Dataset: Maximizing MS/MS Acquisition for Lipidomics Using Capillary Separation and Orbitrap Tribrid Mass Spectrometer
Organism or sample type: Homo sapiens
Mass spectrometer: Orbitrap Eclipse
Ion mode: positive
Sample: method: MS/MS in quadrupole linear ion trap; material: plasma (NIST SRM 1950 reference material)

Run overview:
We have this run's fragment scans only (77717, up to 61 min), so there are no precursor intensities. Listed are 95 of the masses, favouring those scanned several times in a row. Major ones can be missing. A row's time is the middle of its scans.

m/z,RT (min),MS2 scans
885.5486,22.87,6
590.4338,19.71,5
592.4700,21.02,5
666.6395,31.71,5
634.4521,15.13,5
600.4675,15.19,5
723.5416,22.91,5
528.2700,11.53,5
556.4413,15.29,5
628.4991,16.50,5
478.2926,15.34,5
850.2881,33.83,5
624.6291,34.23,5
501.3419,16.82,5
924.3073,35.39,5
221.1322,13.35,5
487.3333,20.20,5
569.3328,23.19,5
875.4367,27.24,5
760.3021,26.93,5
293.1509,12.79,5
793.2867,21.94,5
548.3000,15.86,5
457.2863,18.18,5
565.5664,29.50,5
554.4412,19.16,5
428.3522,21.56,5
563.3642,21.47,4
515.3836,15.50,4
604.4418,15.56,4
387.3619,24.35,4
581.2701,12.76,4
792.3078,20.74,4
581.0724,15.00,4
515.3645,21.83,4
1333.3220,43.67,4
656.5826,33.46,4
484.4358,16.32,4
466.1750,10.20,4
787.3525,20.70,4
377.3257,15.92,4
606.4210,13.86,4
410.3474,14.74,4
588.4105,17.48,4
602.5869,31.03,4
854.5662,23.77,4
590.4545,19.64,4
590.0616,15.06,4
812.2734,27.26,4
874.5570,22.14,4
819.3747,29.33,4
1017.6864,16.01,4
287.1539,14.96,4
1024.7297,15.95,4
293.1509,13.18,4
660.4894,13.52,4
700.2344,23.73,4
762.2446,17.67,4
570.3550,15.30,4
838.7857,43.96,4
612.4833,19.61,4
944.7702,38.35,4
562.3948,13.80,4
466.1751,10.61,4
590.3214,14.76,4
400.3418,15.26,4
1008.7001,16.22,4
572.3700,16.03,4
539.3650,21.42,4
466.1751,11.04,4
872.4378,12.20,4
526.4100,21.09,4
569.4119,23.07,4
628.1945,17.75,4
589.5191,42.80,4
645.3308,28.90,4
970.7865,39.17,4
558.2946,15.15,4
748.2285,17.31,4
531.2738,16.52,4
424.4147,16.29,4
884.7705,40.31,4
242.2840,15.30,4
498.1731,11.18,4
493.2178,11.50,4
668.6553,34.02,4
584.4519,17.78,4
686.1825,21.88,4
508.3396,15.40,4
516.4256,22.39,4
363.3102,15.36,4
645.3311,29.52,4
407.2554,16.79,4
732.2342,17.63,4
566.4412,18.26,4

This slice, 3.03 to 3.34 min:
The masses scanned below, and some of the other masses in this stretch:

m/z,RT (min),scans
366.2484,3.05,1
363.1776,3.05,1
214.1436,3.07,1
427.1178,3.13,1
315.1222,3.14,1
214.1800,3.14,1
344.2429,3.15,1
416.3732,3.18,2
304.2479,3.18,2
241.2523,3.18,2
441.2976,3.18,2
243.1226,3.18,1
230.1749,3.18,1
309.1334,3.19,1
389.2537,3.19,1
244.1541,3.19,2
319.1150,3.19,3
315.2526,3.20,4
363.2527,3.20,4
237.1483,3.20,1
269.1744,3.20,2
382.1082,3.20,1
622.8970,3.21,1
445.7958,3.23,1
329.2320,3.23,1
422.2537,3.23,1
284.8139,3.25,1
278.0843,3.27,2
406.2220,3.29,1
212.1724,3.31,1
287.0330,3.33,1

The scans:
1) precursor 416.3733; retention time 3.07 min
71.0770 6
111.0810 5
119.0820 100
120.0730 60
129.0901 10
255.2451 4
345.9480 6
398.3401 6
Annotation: Ion formula probably C24H50NO4+. Much of the strong signal is not assigned to this ion.

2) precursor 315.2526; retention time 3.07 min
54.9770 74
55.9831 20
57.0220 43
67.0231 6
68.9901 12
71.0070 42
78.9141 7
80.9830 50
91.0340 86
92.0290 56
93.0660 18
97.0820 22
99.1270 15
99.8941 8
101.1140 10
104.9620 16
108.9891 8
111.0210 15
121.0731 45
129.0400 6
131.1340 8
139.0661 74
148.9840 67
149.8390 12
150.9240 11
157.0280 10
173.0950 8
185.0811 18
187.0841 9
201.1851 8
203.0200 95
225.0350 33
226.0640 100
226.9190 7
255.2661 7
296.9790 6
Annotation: Ion formula probably C18H35O4+. This scan alone may not settle the call. Much of the strong signal is not assigned to this ion.

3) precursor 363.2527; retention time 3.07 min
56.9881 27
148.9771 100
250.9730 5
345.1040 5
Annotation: Composition C22H35O4+; not identified further. This scan alone may not settle the call. Much of the strong signal is not assigned to this ion.

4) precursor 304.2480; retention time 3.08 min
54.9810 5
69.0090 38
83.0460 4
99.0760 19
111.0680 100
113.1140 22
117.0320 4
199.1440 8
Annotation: Ion formula probably C16H34NO4+. This ion alone may not settle the call. Estimated probability 0.79.

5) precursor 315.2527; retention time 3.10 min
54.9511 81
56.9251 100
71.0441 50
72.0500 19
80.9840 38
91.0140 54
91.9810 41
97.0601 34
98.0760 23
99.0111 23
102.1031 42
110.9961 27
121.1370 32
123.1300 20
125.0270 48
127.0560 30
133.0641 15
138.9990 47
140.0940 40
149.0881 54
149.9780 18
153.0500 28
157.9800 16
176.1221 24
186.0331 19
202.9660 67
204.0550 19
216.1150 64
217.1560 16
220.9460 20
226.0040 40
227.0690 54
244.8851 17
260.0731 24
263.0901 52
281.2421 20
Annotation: Ion formula probably C18H35O4+. This scan alone may not settle the call. Much of the strong signal is not assigned to this ion.

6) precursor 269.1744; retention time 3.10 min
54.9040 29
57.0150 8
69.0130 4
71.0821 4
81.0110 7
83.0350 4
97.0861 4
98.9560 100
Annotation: Composition C15H25O4+; not identified further. This scan alone may not settle the call. Much of the strong signal is not assigned to this ion.

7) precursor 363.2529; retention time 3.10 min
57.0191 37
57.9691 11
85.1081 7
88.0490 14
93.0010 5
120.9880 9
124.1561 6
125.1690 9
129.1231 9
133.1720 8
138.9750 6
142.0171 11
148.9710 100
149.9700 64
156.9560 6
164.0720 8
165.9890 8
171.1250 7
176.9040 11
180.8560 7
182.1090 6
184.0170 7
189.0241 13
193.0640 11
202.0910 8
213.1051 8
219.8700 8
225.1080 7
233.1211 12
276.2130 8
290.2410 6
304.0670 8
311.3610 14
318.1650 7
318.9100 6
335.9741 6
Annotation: Ion formula probably C22H35O4+. Much of the strong signal is not assigned to this ion.

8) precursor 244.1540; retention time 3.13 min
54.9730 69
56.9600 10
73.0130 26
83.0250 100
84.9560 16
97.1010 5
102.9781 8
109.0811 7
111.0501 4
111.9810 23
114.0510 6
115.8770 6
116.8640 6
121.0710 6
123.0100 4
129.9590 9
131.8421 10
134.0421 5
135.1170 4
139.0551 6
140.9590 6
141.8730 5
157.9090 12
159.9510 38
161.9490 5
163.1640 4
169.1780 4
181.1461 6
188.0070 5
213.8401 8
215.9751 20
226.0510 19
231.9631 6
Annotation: Composition C12H22NO4+; not identified further. This scan alone may not settle the call. Much of the strong signal is not assigned to this ion.

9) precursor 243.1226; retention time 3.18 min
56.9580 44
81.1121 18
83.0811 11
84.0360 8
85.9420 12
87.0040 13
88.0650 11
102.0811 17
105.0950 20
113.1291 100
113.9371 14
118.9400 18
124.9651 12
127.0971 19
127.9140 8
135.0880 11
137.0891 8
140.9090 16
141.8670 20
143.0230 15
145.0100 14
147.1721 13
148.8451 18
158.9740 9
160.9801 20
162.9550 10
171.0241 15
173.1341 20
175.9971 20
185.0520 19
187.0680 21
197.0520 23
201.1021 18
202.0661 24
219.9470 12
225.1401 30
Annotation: Ion formula probably C12H19O5+. This ion alone may not settle the call. Much of the strong signal is not assigned to this ion.

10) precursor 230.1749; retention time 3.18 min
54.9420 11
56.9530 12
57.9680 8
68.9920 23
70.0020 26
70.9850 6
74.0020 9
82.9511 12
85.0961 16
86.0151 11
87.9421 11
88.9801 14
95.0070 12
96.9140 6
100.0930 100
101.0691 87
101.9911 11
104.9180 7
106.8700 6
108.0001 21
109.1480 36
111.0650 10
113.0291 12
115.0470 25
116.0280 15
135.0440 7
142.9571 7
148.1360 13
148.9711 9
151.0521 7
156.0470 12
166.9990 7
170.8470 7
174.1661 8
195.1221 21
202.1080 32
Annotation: Ion formula probably C12H24NO3+. Much of the strong signal is not assigned to this ion.

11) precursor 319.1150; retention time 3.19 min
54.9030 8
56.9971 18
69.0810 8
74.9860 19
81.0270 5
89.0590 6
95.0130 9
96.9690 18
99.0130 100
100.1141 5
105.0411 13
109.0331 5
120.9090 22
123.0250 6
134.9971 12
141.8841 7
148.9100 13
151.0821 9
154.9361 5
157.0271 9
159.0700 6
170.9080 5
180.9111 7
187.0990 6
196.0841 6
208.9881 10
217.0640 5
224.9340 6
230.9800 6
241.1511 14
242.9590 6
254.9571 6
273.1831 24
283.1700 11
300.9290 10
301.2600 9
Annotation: No confident match or formula.

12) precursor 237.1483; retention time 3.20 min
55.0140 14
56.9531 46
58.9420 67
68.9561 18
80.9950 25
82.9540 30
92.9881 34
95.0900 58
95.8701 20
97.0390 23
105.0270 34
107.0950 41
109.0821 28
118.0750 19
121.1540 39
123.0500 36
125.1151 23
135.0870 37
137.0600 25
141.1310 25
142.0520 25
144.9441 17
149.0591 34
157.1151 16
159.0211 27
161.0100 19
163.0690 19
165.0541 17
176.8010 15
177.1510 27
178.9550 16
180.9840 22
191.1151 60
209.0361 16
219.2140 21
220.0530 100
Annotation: Ion formula probably C14H21O3+. Much of the strong signal is not assigned to this ion.

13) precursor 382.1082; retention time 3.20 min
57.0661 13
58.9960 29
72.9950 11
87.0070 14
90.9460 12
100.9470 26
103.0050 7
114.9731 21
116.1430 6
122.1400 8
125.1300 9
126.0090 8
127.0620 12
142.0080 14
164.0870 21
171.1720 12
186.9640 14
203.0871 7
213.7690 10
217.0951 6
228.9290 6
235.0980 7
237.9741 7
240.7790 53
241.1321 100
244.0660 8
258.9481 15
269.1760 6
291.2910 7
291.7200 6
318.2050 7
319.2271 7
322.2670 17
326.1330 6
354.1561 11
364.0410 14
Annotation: No annotation.

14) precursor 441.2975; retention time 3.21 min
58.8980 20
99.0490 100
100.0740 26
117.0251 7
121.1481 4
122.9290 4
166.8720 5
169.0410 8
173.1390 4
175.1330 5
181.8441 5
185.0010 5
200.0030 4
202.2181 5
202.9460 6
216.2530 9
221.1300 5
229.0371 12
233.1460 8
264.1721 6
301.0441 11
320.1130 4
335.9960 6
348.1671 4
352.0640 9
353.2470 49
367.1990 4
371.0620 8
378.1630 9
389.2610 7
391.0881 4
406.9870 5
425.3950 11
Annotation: Ion formula probably C26H42NaO4+. This spectrum alone may not be enough to confirm it. Much of the strong signal is not assigned to this ion.

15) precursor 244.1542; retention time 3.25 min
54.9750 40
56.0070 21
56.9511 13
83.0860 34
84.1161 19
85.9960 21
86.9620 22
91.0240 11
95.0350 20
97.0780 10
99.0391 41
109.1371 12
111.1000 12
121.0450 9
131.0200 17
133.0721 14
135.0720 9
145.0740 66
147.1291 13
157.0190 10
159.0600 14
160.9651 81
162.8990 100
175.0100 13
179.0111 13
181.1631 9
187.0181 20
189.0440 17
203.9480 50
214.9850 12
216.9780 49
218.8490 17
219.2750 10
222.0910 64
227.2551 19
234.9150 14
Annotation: Ion formula probably C12H22NO4+. Much of the strong signal is not assigned to this ion.

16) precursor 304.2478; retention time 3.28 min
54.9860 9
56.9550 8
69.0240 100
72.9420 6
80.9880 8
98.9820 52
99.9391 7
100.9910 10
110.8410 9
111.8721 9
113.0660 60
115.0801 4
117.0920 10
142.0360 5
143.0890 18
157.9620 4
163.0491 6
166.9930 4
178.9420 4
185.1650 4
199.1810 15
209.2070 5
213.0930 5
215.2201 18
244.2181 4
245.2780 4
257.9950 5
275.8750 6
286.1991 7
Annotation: Ion formula probably C16H34NO4+. This ion alone may not settle the call. Much of the strong signal is not assigned to this ion.

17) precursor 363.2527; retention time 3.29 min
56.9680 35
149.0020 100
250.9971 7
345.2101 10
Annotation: Ion formula probably C22H35O4+. This scan alone may not settle the call. Much of the strong signal is not assigned to this ion.

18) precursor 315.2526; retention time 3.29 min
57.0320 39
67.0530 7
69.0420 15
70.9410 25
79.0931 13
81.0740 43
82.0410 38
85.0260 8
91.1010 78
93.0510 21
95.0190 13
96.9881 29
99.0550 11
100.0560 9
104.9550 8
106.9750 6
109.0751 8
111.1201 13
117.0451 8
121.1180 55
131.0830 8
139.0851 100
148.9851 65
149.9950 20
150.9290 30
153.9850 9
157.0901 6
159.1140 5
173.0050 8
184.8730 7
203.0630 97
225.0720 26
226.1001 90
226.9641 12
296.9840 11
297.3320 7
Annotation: Ion formula probably C18H35O4+. This scan alone may not settle the call. Much of the strong signal is not assigned to this ion.

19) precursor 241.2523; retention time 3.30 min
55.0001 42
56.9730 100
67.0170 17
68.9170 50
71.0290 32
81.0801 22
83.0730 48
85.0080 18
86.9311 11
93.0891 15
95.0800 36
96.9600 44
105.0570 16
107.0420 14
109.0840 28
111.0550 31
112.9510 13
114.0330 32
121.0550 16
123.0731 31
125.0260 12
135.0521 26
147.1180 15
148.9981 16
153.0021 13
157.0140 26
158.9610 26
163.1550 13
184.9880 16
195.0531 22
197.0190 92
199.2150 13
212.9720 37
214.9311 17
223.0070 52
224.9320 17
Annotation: Unknown.

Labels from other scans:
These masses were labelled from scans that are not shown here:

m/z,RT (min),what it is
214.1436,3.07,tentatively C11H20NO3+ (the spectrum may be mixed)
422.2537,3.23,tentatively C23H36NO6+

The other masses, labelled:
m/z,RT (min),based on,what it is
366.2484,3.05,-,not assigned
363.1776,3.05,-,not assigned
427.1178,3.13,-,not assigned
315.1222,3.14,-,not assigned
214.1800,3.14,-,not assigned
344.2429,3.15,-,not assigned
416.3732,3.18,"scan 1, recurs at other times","tentatively C24H50NO4+ (the spectrum may be mixed) (perhaps background, or a peak's tail)"
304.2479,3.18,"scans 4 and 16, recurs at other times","tentatively C16H34NO4+ (perhaps background, or a peak's tail)"
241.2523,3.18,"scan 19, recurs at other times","not assigned (perhaps background, or a peak's tail)"
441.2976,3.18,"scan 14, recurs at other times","tentatively C26H42NaO4+ (the spectrum may be mixed) (perhaps background, or a peak's tail)"
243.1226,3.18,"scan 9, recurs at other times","tentatively C12H19O5+ (the spectrum may be mixed) (perhaps background, or a peak's tail)"
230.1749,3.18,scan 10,tentatively C12H24NO3+ (the spectrum may be mixed)
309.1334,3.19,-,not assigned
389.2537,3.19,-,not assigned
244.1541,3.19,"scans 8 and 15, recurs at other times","probably C12H22NO4+ (the spectrum may be mixed) (perhaps background, or a peak's tail)"
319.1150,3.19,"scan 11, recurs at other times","not assigned (perhaps background, or a peak's tail)"
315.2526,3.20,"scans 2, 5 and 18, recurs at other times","tentatively C18H35O4+ (the spectrum may be mixed) (perhaps background, or a peak's tail)"
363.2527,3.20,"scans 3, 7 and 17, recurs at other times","probably C22H35O4+ (the spectrum may be mixed) (perhaps background, or a peak's tail)"
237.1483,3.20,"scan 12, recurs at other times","tentatively C14H21O3+ (the spectrum may be mixed) (perhaps background, or a peak's tail)"
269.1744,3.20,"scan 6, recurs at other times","probably C15H25O4+ (the spectrum may be mixed) (perhaps background, or a peak's tail)"
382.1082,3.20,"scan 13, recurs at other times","not assigned (perhaps background, or a peak's tail)"
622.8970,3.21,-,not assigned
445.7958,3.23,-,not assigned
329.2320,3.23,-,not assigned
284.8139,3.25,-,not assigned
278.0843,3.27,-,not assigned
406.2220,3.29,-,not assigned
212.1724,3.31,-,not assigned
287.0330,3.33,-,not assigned